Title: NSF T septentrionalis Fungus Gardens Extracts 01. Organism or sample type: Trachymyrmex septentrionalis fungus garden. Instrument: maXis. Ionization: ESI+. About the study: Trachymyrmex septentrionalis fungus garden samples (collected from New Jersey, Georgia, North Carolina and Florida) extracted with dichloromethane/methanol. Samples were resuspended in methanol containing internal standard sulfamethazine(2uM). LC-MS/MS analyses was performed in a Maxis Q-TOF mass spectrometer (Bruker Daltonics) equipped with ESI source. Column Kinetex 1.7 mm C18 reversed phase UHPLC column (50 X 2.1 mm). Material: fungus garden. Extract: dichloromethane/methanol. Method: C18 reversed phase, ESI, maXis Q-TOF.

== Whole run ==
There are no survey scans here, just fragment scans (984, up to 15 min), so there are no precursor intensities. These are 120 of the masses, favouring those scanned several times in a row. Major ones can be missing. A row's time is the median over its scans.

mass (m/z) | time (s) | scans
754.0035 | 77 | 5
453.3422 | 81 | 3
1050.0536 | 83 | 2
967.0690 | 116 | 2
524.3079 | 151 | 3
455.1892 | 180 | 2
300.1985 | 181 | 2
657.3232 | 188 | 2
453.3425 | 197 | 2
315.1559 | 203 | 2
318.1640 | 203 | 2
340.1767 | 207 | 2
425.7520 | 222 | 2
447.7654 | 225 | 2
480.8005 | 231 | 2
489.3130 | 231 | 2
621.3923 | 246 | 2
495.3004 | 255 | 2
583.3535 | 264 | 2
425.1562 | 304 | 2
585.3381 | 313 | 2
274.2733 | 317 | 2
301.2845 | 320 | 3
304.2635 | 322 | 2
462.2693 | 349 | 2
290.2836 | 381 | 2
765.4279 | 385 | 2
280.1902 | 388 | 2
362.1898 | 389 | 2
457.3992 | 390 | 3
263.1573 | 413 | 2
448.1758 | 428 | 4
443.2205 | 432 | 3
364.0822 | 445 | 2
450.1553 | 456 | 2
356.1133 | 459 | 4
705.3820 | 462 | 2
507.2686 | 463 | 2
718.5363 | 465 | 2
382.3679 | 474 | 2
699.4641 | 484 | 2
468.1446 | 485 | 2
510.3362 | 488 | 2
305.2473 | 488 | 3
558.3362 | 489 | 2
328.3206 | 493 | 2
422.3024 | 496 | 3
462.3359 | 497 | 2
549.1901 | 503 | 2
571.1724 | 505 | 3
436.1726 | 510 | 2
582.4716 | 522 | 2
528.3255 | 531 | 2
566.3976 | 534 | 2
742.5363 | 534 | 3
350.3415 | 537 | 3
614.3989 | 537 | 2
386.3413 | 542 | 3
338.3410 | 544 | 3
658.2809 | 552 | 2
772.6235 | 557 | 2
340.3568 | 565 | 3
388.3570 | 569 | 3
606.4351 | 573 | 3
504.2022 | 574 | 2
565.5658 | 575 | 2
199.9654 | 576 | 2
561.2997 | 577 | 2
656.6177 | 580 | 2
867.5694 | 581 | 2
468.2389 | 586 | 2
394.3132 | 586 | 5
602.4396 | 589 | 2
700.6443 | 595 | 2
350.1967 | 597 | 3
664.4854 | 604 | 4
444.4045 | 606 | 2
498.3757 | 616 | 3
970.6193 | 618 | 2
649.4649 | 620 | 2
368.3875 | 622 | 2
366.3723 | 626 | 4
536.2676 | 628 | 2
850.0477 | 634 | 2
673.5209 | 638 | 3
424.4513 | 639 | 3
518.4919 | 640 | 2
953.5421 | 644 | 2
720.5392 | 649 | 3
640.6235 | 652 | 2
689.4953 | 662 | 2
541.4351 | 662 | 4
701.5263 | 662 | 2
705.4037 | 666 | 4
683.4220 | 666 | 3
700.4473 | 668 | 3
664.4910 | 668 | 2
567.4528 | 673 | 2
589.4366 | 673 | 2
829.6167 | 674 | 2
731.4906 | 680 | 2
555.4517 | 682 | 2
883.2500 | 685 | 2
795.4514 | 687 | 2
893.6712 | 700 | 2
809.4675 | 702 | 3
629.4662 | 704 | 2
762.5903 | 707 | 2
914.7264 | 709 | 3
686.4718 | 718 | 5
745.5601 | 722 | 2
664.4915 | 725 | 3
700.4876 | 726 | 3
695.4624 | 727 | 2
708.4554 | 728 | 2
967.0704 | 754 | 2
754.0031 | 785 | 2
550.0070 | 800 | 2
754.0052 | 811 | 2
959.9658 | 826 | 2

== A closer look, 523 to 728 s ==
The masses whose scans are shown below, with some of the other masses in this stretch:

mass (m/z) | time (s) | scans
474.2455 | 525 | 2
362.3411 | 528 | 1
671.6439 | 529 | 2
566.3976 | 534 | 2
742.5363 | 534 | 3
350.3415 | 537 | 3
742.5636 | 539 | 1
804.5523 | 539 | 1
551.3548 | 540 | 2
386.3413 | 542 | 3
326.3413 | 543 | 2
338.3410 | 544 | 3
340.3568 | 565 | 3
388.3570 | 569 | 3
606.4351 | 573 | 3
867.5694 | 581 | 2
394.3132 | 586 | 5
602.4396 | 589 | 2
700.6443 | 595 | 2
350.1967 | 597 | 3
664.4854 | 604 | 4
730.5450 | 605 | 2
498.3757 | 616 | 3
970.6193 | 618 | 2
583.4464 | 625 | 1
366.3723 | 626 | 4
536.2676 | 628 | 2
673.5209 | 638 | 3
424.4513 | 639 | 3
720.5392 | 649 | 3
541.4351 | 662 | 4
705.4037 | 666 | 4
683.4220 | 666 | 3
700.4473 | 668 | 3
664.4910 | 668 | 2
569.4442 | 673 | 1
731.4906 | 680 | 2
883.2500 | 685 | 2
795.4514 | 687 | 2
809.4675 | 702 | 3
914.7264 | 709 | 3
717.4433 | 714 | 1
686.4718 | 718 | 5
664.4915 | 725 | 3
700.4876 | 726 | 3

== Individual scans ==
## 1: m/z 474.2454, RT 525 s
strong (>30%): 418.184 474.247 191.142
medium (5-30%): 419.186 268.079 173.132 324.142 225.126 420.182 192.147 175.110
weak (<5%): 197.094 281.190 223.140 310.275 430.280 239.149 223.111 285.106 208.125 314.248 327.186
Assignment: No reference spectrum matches. Formula candidates: C24H37NNaO7+ 0.10. Precursor loses C4H8 to 418.184.

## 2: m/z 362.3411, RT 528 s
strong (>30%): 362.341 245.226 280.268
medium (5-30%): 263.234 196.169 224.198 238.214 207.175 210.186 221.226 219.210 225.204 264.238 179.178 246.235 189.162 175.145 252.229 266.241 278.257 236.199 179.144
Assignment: Composition C24H44NO+; not identified further. This scan alone may not settle the call.

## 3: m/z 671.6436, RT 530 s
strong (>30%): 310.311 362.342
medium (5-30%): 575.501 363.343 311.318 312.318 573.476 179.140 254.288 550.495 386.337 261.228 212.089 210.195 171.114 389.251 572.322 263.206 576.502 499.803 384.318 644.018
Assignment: Best ion formula, uncertain: C44H83N2O2+.
Annotated peaks:
m/z 310.311 C20H40NO+
m/z 362.342 C24H44NO+

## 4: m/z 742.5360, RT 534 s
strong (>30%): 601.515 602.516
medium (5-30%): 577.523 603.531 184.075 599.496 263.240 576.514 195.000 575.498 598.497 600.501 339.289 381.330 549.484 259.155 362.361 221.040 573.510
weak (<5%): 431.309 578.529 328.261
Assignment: Composition C41H77NO8P+; not identified further.

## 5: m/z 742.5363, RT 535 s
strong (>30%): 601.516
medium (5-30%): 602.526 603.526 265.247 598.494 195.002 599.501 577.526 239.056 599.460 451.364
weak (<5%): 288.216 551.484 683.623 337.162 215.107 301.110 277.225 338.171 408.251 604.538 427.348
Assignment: Level 3: PE 36:3 | C41H76NO8P | [M+H]+.
Annotated peaks:
m/z 215.107 C14H15O2+
m/z 288.216 C15H30NO4+
m/z 338.171 C14H29NO6P+
m/z 408.251 C19H39NO6P+
m/z 551.484 C38H63O2+
m/z 598.494 C35H69NO4P+
m/z 599.460 C38H64O3P+
m/z 599.501 C39H67O4+
m/z 601.516 C39H69O4+
m/z 602.526 C35H73NO4P+

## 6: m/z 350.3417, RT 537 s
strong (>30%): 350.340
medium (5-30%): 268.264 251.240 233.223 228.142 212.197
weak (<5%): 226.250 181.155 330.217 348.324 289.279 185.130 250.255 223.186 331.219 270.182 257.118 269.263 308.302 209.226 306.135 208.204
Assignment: Best ion formula, uncertain: C23H44NO+.

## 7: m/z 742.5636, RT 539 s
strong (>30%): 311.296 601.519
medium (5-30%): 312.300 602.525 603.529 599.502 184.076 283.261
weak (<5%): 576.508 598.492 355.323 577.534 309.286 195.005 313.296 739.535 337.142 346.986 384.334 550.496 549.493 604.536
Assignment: Best ion formula, uncertain: C38H80NO12+. This scan alone may not settle the call.

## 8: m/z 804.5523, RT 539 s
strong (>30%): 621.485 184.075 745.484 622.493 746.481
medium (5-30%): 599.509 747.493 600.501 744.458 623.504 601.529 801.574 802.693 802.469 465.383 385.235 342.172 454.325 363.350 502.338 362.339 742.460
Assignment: Likely the lipid PC 38:7 (C46H78NO8P, [M+H]+).
Annotated peaks:
m/z 184.075 C12H10NO+
m/z 385.235 C17H38O7P+
m/z 600.501 C38H66NO4+
m/z 601.529 C36H74O4P+
m/z 622.493 C37H69NO4P+
m/z 623.504 C41H67O4+
m/z 747.493 C43H72O8P+ loss of C3H7N

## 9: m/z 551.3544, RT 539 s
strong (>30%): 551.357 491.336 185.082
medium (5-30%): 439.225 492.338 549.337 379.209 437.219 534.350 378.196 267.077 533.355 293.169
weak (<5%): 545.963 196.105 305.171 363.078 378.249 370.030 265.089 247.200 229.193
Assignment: Best ion formula, uncertain: C29H52NaO8+.

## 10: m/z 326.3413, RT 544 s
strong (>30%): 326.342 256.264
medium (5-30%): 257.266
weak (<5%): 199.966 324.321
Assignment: Ion C21H44NO+, likely [M+H]+ of C21H43NO; structure open.
Annotated peaks:
m/z 256.264 C16H34NO+ loss of C5H10
m/z 326.342 precursor

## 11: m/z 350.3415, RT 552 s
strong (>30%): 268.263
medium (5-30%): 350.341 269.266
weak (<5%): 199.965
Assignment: Composition C23H44NO+; not identified further.
Annotated peaks:
m/z 268.263 C17H34NO+ loss of C6H10
m/z 350.341 precursor

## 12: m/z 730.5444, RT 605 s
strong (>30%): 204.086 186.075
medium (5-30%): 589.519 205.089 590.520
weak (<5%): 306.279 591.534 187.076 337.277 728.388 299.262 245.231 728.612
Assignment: Best ion formula, uncertain: C40H76NO10+. This ion alone may not settle the call.
Annotated peaks:
m/z 186.075 C8H12NO4+
m/z 204.086 C8H14NO5+
m/z 306.279 C20H36NO+
m/z 589.519 C38H69O4+

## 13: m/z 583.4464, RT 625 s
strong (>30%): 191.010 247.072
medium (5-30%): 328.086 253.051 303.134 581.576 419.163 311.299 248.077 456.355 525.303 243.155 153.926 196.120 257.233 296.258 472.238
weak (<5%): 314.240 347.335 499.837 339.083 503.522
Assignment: Best ion formula, uncertain: C36H59N2O4+.

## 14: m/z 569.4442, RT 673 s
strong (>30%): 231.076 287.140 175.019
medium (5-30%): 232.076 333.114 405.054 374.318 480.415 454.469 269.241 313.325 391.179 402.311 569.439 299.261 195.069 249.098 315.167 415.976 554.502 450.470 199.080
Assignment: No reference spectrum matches. Formula candidates: C32H62N2O4P+ 0.29.

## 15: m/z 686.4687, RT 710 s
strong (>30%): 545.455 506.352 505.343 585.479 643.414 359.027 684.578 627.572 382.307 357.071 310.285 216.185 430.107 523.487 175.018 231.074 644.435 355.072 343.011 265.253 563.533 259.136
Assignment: Best ion formula, uncertain: C34H64N5O9+. This scan alone may not settle the call.

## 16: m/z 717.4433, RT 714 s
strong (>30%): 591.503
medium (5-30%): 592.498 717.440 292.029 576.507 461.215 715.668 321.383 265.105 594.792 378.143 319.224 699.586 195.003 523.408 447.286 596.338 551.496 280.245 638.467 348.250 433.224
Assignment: Best ion formula, uncertain: C39H67NaO8P+. This ion alone may not settle the call.

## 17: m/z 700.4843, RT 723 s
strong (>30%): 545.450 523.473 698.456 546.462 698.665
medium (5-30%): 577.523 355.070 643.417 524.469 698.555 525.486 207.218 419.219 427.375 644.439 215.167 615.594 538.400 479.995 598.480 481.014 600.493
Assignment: Best ion formula, uncertain: C36H72NNaO8P+. This scan alone may not settle the call.
Annotated peaks:
m/z 215.167 C15H21N+•
m/z 523.473 C33H63O4+
m/z 525.486 C33H65O4+
m/z 538.400 C29H58NNaO4P+

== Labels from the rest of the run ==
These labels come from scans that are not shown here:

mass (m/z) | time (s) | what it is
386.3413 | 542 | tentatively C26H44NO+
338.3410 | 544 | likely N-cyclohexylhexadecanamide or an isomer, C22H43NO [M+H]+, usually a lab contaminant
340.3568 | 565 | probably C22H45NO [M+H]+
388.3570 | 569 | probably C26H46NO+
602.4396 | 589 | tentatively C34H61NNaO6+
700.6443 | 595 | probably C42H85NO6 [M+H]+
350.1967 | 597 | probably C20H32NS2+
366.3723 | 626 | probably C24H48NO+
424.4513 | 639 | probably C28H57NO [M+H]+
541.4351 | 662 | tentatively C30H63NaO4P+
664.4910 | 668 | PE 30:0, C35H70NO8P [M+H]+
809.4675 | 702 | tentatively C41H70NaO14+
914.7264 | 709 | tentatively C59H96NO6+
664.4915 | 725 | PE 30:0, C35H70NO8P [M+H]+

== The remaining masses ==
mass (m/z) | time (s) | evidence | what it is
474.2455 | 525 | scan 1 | unlabelled
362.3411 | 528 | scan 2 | probably C24H44NO+
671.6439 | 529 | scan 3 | tentatively C44H83N2O2+
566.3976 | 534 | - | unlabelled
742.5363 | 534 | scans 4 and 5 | PE 36:3, C41H76NO8P [M+H]+
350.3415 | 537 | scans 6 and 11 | tentatively C23H44NO+
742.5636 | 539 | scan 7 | tentatively C38H80NO12+
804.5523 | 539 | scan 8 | likely PC 38:7, C46H78NO8P [M+H]+
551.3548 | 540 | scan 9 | tentatively C29H52NaO8+
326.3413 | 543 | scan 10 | probably C21H43NO [M+H]+
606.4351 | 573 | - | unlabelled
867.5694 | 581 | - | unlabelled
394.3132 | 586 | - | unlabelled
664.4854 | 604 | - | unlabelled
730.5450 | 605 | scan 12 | tentatively C40H76NO10+
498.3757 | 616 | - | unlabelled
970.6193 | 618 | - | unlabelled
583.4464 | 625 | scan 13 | tentatively C36H59N2O4+
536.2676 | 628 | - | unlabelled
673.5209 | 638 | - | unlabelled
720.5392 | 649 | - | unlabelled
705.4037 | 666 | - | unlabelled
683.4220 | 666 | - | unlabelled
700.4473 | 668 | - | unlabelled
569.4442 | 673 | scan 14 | unlabelled
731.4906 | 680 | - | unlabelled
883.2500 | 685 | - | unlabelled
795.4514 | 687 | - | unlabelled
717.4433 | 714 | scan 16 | tentatively C39H67NaO8P+
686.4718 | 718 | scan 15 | tentatively C34H64N5O9+
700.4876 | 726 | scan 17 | tentatively C36H72NNaO8P+